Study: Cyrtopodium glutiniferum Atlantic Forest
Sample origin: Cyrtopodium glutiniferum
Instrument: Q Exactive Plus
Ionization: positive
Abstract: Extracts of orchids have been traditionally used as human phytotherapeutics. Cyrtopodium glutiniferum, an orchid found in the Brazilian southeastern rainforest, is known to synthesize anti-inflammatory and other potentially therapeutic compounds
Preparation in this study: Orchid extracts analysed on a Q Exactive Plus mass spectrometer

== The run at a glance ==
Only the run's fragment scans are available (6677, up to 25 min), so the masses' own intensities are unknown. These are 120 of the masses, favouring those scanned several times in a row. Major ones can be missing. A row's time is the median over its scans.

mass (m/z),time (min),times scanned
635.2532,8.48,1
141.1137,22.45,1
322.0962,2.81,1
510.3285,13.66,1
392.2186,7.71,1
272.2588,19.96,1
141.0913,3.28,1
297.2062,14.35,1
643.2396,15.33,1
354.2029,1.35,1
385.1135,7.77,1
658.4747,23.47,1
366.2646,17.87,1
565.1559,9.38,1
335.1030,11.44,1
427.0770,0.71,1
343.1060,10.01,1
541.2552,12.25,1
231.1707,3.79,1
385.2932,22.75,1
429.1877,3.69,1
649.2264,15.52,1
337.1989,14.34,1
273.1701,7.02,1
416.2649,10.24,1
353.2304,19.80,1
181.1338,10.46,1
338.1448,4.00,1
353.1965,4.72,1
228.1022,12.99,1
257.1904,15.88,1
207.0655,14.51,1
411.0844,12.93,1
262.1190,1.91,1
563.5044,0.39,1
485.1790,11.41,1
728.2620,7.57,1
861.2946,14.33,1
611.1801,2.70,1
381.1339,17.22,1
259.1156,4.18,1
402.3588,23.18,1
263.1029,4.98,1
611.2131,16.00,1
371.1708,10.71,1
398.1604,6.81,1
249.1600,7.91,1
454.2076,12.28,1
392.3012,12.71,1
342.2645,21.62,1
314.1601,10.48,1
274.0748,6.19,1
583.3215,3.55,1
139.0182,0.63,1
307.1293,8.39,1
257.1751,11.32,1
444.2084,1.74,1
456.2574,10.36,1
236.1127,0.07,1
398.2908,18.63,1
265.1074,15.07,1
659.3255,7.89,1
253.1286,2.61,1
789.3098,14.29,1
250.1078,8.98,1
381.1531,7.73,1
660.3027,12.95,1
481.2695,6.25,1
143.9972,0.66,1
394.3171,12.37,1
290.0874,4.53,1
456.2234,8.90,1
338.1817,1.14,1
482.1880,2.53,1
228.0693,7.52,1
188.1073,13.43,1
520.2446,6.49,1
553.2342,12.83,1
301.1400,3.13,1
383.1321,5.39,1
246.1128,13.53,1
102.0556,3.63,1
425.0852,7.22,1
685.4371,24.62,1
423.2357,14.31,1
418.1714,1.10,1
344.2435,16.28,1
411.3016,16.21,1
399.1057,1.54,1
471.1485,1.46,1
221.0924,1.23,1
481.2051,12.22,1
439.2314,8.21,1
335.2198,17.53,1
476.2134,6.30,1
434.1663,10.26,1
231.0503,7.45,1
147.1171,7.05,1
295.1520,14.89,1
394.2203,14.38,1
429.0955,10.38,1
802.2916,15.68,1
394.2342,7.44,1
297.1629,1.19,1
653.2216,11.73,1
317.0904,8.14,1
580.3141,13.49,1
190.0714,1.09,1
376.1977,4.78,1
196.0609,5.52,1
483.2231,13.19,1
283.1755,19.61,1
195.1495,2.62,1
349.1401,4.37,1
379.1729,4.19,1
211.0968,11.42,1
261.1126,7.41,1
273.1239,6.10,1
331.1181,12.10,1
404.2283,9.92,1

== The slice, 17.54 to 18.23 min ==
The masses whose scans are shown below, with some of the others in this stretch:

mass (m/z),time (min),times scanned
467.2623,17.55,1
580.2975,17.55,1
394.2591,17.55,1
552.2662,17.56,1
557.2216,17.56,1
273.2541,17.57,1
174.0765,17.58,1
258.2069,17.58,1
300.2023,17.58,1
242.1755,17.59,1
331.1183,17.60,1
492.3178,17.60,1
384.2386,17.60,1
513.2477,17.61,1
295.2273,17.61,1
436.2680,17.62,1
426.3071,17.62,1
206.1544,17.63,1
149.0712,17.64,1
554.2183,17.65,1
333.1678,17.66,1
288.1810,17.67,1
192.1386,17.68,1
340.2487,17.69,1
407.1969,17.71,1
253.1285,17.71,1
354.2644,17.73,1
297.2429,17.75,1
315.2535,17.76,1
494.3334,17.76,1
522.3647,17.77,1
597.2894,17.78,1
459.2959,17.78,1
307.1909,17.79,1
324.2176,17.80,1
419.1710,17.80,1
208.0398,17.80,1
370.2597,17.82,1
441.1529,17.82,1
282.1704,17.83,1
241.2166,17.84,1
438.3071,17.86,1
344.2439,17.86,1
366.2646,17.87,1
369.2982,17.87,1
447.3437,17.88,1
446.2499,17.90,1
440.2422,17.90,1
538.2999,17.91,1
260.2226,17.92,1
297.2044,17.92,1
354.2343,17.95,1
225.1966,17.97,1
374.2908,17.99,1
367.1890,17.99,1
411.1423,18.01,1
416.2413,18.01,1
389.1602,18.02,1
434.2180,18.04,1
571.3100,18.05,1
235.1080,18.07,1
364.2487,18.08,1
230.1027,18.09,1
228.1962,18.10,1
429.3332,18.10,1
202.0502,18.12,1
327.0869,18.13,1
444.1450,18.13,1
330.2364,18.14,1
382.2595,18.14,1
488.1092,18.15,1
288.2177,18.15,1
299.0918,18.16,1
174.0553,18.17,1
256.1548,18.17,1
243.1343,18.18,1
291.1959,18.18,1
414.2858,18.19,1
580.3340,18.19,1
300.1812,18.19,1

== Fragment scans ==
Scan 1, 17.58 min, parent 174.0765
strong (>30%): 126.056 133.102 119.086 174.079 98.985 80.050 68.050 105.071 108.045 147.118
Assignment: Low-mass fragments fit 126.056 C6H8NO2+, 108.045 C6H6NO+, 105.071 C8H9+, 80.050 C5H6N+.

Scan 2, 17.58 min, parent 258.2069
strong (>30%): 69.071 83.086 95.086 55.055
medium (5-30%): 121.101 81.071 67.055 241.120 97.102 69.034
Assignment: C14H28NO3+; most likely C14H24O3 as [M+NH4]+. No structure assigned. (p = 0.85).
Fragment ions:
- 55.055: C4H7+
- 67.055: C5H7+
- 69.034: C4H5O+
- 69.071: C5H9+
- 81.071: C6H9+
- 83.086: C6H11+
- 95.086: C7H11+
- 97.102: C7H13+
- 121.101: C9H13+

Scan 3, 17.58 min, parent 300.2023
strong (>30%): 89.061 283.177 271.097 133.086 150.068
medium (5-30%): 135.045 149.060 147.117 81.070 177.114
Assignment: Ion formula probably C12H30NO7+. (p = 0.71).
Fragment ions:
- 81.070: C6H9+
- 89.061: C4H9O2+
- 133.086: C6H13O3+
- 135.045: C8H7O2+
- 147.117: C11H15+
- 149.060: C9H9O2+
- 150.068: C9H10O2+•
- 283.177: C12H27O7+

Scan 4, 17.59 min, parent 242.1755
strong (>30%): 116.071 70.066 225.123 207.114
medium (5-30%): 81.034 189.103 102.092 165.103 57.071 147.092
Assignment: C13H24NO3+; most likely C13H23NO3 as [M+H]+. No structure assigned. (p = 0.97).
Ranked candidates for C13H23NO3 [M+H]+:
- 1-octanoylpyrrolidine-2-carboxylic acid, CCCCCCCC(=O)N1CCCC1C(=O)O: 0.10
- other: 0.90
Fragment ions:
- 57.071: C4H9+
- 70.066: C4H8N+
- 81.034: C5H5O+
- 102.092: C5H12NO+
- 116.071: C5H10NO2+

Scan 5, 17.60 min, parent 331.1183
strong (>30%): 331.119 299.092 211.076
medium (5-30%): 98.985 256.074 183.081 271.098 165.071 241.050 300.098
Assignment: C18H19O6+; most likely C18H18O6 as [M+H]+. No structure assigned. (p = 0.82).
Fragment ions:
- 165.071: C13H9+
- 183.081: C13H11O+
- 211.076: C14H11O2+
- 241.050: C14H9O4+
- 256.074: C15H12O4+•
- 271.098: C16H15O4+
- 299.092: C17H15O5+
- 331.119: C18H19O6+ (precursor)

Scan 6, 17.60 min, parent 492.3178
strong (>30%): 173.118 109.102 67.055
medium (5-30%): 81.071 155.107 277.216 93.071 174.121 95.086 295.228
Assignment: C24H46NO9+; most likely C24H42O9 as [M+NH4]+. No structure assigned. (p = 0.97). Likely class: Fatty Acyls.
Fragment ions:
- 67.055: C5H7+
- 81.071: C6H9+
- 93.071: C7H9+
- 95.086: C7H11+
- 109.102: C8H13+
- 155.107: C9H15O2+
- 173.118: C9H17O3+
- 295.228: C18H31O3+

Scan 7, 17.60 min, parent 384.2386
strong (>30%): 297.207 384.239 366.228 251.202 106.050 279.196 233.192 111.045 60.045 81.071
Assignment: Ion formula C20H34NO6+; adduct and structure open. (p = 0.99).
Fragment ions:
- 60.045: C2H6NO+
- 81.071: C6H9+
- 106.050: C3H8NO3+
- 111.045: C6H7O2+
- 233.192: C16H25O+
- 251.202: C16H27O2+
- 279.196: C17H27O3+
- 297.207: C17H29O4+
- 366.228: C20H32NO5+
- 384.239: C20H34NO6+ (precursor)

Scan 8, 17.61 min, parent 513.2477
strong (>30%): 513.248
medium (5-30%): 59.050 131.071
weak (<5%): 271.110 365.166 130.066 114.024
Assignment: Elutes with scan 6, and together they fit one molecule, C24H42O9, as [M+NH4]+ there and [M+K]+ here. The ion is then C24H42KO9+.
Fragment ions:
- 59.050: C3H7O+
- 131.071: C6H11O3+
- 513.248: C24H42KO9+ (precursor)

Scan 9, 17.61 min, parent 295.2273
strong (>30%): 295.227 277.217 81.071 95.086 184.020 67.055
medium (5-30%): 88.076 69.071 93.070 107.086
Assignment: Ion formula C18H31O3+; adduct and structure open. (p = 1.00).
Fragment ions:
- 67.055: C5H7+
- 69.071: C5H9+
- 81.071: C6H9+
- 93.070: C7H9+
- 95.086: C7H11+
- 107.086: C8H11+
- 277.217: C18H29O2+
- 295.227: C18H31O3+ (precursor)

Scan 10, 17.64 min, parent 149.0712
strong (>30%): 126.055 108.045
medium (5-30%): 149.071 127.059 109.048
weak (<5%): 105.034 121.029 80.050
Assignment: Ion formula C8H9N2O+; adduct and structure open. Some main peaks are unassigned, so the spectrum may be mixed.

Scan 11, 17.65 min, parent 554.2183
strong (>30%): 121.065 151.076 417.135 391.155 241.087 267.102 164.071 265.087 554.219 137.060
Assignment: [M+H]+ of C33H31NO7; probably moupilonin, COc1cc(C2Oc3cc(OC)c4c(c3C2C(=O)NCCc2ccc(O)cc2)CCc2cc(O)ccc2-4)ccc1O or a near isomer. (p = 0.88).
Ranked candidates for C33H31NO7 [M+H]+:
- moupilonin, COc1cc(C2Oc3cc(OC)c4c(c3C2C(=O)NCCc2ccc(O)cc2)CCc2cc(O)ccc2-4)ccc1O: 0.42
- other: 0.58
Fragment ions:
- 121.065: C8H9O+
- 137.060: C8H9O2+
- 151.076: C9H11O2+
- 164.071: C9H10NO2+
- 241.087: C15H13O3+
- 265.087: C17H13O3+
- 267.102: C17H15O3+
- 391.155: C24H23O5+
- 417.135: C25H21O6+
- 554.219: C33H32NO7+ (precursor)

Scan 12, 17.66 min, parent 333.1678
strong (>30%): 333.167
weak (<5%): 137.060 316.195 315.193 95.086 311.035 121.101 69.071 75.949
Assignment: Ion formula probably C17H26NaO5+. This scan alone may not settle the call. (p = 0.78).
Ranked candidates for C17H26O5 [M+Na]+:
- [6-hydroxy-8-(4-hydroxy-3-methoxyphenyl)octan-4-yl] acetate, CCCC(CC(O)CCc1ccc(O)c(OC)c1)OC(C)=O: 0.11
- 2-[2-[2-(2-ethenoxyethoxy)ethoxy]ethoxy]ethoxymethylbenzene, C=COCCOCCOCCOCCOCc1ccccc1: 0.04
- other: 0.85
Fragment ions:
- 69.071: C5H9+
- 95.086: C7H11+
- 121.101: C9H13+
- 137.060: C8H9O2+
- 333.167: C17H26NaO5+ (precursor)

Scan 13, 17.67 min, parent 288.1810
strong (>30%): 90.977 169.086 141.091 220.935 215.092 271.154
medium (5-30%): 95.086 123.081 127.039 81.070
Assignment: C14H26NO5+; most likely C14H22O5 as [M+NH4]+. No structure assigned. (p = 0.86).
Fragment ions:
- 81.070: C6H9+
- 95.086: C7H11+
- 123.081: C8H11O+
- 127.039: C6H7O3+
- 141.091: C8H13O2+
- 169.086: C9H13O3+
- 215.092: C10H15O5+

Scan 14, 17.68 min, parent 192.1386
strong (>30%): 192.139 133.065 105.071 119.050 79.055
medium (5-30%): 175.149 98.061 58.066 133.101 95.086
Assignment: C12H18NO+; most likely C12H17NO as [M+H]+. No structure assigned. (p = 0.82).
Fragment ions:
- 58.066: C3H8N+
- 79.055: C6H7+
- 95.086: C7H11+
- 98.061: C5H8NO+
- 105.071: C8H9+
- 119.050: C8H7O+
- 133.065: C9H9O+
- 133.101: C10H13+
- 192.139: C12H18NO+ (precursor)

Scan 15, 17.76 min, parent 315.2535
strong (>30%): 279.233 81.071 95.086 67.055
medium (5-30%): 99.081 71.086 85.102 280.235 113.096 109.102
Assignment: C18H35O4+; most likely C18H34O4 as [M+H]+. No structure assigned. (p = 0.93).
Fragment ions:
- 67.055: C5H7+
- 71.086: C5H11+
- 81.071: C6H9+
- 85.102: C6H13+
- 95.086: C7H11+
- 99.081: C6H11O+
- 109.102: C8H13+
- 113.096: C7H13O+
- 279.233: C18H31O2+

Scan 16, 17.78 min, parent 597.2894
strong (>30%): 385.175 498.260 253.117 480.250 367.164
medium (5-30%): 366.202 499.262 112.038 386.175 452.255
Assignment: Ion formula C28H46NaO12+; adduct and structure open. This ion alone may not settle the call.

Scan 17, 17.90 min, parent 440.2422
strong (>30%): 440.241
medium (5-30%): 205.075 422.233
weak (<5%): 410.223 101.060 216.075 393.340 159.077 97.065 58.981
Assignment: Losses from the precursor: H2O to 422.233. Low-mass fragments fit 101.060 C5H9O2+, 97.065 C6H9O+.

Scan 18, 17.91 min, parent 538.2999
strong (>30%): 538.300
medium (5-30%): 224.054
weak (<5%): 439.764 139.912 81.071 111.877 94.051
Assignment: Low-mass fragments fit 81.071 C6H9+. Ranked ion formulas (unconfirmed): C26H45NNaO9+, score 0.23.

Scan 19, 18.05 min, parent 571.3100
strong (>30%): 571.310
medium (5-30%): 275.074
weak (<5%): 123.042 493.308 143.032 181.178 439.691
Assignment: Ion formula probably C27H48NaO11+. This scan alone may not settle the call.

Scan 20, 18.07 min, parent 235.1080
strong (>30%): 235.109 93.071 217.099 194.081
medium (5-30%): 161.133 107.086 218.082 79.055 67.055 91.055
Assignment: Ion formula C12H15N2O3+; adduct and structure open. (p = 0.94).
Fragment ions:
- 67.055: C5H7+
- 79.055: C6H7+
- 91.055: C7H7+
- 93.071: C7H9+
- 107.086: C8H11+
- 217.099: C12H13N2O2+
- 218.082: C12H12NO3+
- 235.109: C12H15N2O3+ (precursor)

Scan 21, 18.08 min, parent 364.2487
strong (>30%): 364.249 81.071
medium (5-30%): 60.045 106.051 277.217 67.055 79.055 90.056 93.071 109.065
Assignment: Ion formula C21H34NO4+; adduct and structure open. (p = 1.00). Likely class: Carboxylic acids and derivatives.
Fragment ions:
- 60.045: C2H6NO+
- 67.055: C5H7+
- 79.055: C6H7+
- 81.071: C6H9+
- 90.056: C3H8NO2+
- 93.071: C7H9+
- 106.051: C3H8NO3+
- 109.065: C7H9O+
- 277.217: C18H29O2+
- 364.249: C21H34NO4+ (precursor)

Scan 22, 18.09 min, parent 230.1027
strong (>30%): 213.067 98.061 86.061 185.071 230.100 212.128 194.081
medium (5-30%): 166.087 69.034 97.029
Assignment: Ion formula C10H16NO5+; adduct and structure open. (p = 0.99).
Fragment ions:
- 69.034: C4H5O+
- 86.061: C4H8NO+
- 97.029: C5H5O2+
- 98.061: C5H8NO+
- 166.087: C9H12NO2+
- 194.081: C10H12NO3+

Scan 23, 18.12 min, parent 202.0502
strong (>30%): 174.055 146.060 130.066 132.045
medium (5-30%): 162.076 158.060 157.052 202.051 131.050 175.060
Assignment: C11H8NO3+; most likely C11H7NO3 as [M+H]+. No structure assigned. (p = 0.77).
Fragment ions:
- 130.066: C9H8N+
- 131.050: C9H7O+
- 132.045: C8H6NO+
- 146.060: C9H8NO+
- 157.052: C10H7NO+•
- 158.060: C10H8NO+
- 174.055: C10H8NO2+
- 202.051: C11H8NO3+ (precursor)

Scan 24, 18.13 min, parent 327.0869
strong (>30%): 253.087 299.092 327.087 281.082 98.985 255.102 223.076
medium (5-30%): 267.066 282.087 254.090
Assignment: C18H15O6+; most likely C18H14O6 as [M+H]+. No structure assigned. (p = 0.94).
Fragment ions:
- 223.076: C15H11O2+
- 253.087: C16H13O3+
- 255.102: C16H15O3+
- 267.066: C16H11O4+
- 281.082: C17H13O4+
- 299.092: C17H15O5+
- 327.087: C18H15O6+ (precursor)

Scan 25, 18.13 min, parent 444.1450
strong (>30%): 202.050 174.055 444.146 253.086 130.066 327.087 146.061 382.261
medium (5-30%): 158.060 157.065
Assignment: C26H22NO6+; most likely C26H21NO6 as [M+H]+. No structure assigned. (p = 0.91).
Fragment ions:
- 130.066: C9H8N+
- 146.061: C9H8NO+
- 157.065: C11H9O+
- 158.060: C10H8NO+
- 174.055: C10H8NO2+
- 202.050: C11H8NO3+
- 444.146: C26H22NO6+ (precursor)

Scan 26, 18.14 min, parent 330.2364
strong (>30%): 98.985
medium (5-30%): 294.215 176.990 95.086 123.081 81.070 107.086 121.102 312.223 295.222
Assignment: Ion formula C18H33O5+; adduct and structure open. The selected precursor is its M+1 isotope peak.

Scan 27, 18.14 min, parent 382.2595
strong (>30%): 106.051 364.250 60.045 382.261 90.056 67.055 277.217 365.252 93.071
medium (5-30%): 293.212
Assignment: Ion formula C21H36NO5+; adduct and structure open. (p = 0.99).
Fragment ions:
- 60.045: C2H6NO+
- 67.055: C5H7+
- 90.056: C3H8NO2+
- 93.071: C7H9+
- 106.051: C3H8NO3+
- 277.217: C18H29O2+
- 293.212: C18H29O3+
- 364.250: C21H34NO4+
- 382.261: C21H36NO5+ (precursor)

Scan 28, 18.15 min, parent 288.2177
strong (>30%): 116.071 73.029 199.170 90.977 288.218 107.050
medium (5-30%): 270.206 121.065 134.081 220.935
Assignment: Ion formula C15H30NO4+; adduct and structure open. (p = 1.00).
Fragment ions:
- 73.029: C3H5O2+
- 107.050: C7H7O+
- 116.071: C5H10NO2+
- 121.065: C8H9O+
- 134.081: C5H12NO3+
- 199.170: C12H23O2+
- 288.218: C15H30NO4+ (precursor)

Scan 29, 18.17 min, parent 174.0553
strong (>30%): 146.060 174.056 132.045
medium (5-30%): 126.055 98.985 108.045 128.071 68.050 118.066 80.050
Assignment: Ion formula C10H8NO2+; adduct and structure open. (p = 1.00).
Fragment ions:
- 108.045: C6H6NO+
- 118.066: C8H8N+
- 132.045: C8H6NO+
- 146.060: C9H8NO+
- 174.056: C10H8NO2+ (precursor)

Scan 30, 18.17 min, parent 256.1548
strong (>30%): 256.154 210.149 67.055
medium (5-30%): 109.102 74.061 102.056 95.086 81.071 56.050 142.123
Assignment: Ion formula C13H22NO4+; adduct and structure open. (p = 0.99). Likely class: Carboxylic acids and derivatives.
Fragment ions:
- 56.050: C3H6N+
- 67.055: C5H7+
- 74.061: C3H8NO+
- 81.071: C6H9+
- 95.086: C7H11+
- 102.056: C4H8NO2+
- 109.102: C8H13+
- 142.123: C8H16NO+
- 210.149: C12H20NO2+
- 256.154: C13H22NO4+ (precursor)

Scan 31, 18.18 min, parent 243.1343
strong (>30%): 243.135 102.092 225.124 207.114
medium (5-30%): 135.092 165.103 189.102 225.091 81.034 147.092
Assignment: Ion formula C11H19N2O4+; adduct and structure open. (p = 0.98).
Fragment ions:
- 81.034: C5H5O+
- 102.092: C5H12NO+
- 135.092: C8H11N2+
- 147.092: C9H11N2+
- 165.103: C9H13N2O+
- 189.102: C11H13N2O+
- 207.114: C11H15N2O2+
- 225.124: C11H17N2O3+
- 243.135: C11H19N2O4+ (precursor)

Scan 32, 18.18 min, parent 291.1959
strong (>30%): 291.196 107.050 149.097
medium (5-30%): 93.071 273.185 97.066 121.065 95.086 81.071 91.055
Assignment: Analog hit: FA 18:3;O | [M+H-H2O]+ | delta +13.9793 | +O -H2. (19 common, 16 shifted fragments) Ion formula C18H27O3+. Most simply CH2 oxidized to a carbonyl, position undetermined. The scaffold is a hypothesis.
Fragment ions:
- 81.071: C6H9+
- 91.055: C7H7+
- 93.071: C7H9+
- 95.086: C7H11+
- 97.066: C6H9O+
- 107.050: C7H7O+
- 121.065: C8H9O+
- 149.097: C10H13O+
- 291.196: C18H27O3+ (precursor)

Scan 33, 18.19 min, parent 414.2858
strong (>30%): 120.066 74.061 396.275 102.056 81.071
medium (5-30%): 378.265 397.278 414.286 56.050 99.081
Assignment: C22H40NO6+; most likely C22H39NO6 as [M+H]+. No structure assigned. (p = 0.86).
Fragment ions:
- 56.050: C3H6N+
- 74.061: C3H8NO+
- 81.071: C6H9+
- 99.081: C6H11O+
- 102.056: C4H8NO2+
- 120.066: C4H10NO3+
- 414.286: C22H40NO6+ (precursor)

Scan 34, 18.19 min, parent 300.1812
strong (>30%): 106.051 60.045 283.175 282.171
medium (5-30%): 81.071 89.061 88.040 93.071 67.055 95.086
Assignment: Ion formula C15H26NO5+; adduct and structure open. (p = 1.00).
Fragment ions:
- 60.045: C2H6NO+
- 67.055: C5H7+
- 81.071: C6H9+
- 88.040: C3H6NO2+
- 89.061: C4H9O2+
- 93.071: C7H9+
- 95.086: C7H11+
- 106.051: C3H8NO3+
- 282.171: C15H24NO4+

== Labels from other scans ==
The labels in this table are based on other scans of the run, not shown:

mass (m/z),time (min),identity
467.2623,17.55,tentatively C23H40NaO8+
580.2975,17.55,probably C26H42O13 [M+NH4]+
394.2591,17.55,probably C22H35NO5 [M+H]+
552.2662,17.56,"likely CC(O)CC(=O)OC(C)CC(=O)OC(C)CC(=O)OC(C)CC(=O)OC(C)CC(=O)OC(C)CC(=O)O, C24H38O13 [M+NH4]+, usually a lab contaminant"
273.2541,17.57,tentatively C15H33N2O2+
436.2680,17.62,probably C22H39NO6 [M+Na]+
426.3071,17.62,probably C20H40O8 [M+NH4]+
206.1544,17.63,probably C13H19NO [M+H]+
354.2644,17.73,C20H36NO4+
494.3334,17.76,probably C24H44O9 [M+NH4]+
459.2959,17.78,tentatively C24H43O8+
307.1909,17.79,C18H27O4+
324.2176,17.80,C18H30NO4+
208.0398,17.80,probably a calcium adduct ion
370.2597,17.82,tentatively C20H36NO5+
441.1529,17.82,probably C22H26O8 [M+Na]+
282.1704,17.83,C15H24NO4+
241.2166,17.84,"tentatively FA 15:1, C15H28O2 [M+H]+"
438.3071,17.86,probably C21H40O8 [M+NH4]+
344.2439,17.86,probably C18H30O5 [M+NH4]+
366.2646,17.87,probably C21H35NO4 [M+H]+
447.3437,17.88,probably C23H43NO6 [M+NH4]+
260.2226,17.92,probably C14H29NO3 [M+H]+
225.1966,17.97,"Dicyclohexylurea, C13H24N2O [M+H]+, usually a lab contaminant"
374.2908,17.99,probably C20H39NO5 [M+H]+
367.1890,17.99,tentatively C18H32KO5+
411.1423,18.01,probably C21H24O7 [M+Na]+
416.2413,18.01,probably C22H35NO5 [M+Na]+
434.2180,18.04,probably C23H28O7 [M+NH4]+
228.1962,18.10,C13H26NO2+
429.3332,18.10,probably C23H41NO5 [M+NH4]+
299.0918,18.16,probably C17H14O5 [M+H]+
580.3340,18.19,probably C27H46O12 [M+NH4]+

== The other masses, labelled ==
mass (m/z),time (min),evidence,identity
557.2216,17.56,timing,"probably [M+Na]+ of the molecule that gives 552.2662 (C24H38O13), usually a lab contaminant"
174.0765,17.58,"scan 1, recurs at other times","unknown (perhaps background, or a peak's tail)"
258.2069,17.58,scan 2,probably C14H24O3 [M+NH4]+
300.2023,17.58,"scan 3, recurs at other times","tentatively C12H30NO7+ (perhaps background, or a peak's tail)"
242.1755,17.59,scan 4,probably C13H23NO3 [M+H]+
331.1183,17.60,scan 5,probably C18H18O6 [M+H]+
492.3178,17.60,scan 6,probably C24H42O9 [M+NH4]+
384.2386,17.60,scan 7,C20H34NO6+
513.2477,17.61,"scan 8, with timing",probably [M+K]+ of the molecule that gives 492.3178 (C24H42O9)
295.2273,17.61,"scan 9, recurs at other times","C18H31O3+ (perhaps background, or a peak's tail)"
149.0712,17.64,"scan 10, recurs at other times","probably C8H9N2O+ (the spectrum may be mixed) (perhaps background, or a peak's tail)"
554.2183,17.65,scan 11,"likely moupilonin or an isomer, C33H31NO7 [M+H]+"
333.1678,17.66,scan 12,tentatively C17H26NaO5+
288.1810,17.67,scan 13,probably C14H22O5 [M+NH4]+
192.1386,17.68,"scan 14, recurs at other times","probably C12H17NO [M+H]+ (perhaps background, or a peak's tail)"
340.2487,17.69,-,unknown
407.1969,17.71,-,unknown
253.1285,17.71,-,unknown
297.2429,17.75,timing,probably [M+H-H2O]+ of the molecule that gives 315.2535 (C18H34O4)
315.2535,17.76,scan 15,probably C18H34O4 [M+H]+
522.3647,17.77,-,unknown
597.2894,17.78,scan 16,probably C28H46NaO12+
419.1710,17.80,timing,probably [M+H]+ of the molecule that gives 441.1529 (C22H26O8)
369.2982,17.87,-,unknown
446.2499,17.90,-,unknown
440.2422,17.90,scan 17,unknown
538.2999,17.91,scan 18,unknown
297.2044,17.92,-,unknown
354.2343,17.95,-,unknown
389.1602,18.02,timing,probably [M+H]+ of the molecule that gives 411.1423 (C21H24O7)
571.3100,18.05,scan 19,tentatively C27H48NaO11+
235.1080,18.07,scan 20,C12H15N2O3+
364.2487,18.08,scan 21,C21H34NO4+
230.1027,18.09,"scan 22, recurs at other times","C10H16NO5+ (perhaps background, or a peak's tail)"
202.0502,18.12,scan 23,probably C11H7NO3 [M+H]+
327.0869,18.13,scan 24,probably C18H14O6 [M+H]+
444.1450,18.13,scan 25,probably C26H21NO6 [M+H]+
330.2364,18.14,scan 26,perhaps an isotope peak of C18H33O5+
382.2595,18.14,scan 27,C21H36NO5+
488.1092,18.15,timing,probably [M+2Na-H]+ of the molecule that gives 444.1450 (C26H21NO6)
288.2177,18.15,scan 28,C15H30NO4+
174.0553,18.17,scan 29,C10H8NO2+
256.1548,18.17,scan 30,C13H22NO4+
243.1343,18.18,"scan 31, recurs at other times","C11H19N2O4+ (perhaps background, or a peak's tail)"
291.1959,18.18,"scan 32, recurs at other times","C18H27O3+ (perhaps background, or a peak's tail)"
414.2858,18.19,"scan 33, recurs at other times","probably C22H39NO6 [M+H]+ (perhaps background, or a peak's tail)"
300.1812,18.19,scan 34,C15H26NO5+

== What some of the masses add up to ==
- At 17.56 min, 2 masses probably come from one molecule, likely CC(O)CC(=O)OC(C)CC(=O)OC(C)CC(=O)OC(C)CC(=O)OC(C)CC(=O)OC(C)CC(=O)O (C24H38O13), usually a lab contaminant: 552.2662 [M+NH4]+ and 557.2216 [M+Na]+.
- At 17.60 min, 2 masses probably come from one molecule, C24H42O9: 492.3178 [M+NH4]+ and 513.2477 [M+K]+.
- At 17.76 min, 2 masses probably come from one molecule, C18H34O4: 315.2535 [M+H]+ and 297.2429 [M+H-H2O]+.
- At 17.82 min, 2 masses probably come from one molecule, C22H26O8: 441.1529 [M+Na]+ and 419.1710 [M+H]+.
- At 18.01 min, 2 masses probably come from one molecule, C21H24O7: 411.1423 [M+Na]+ and 389.1602 [M+H]+.
- At 18.13 min, 2 masses probably come from one molecule, C26H21NO6: 444.1450 [M+H]+ and 488.1092 [M+2Na-H]+.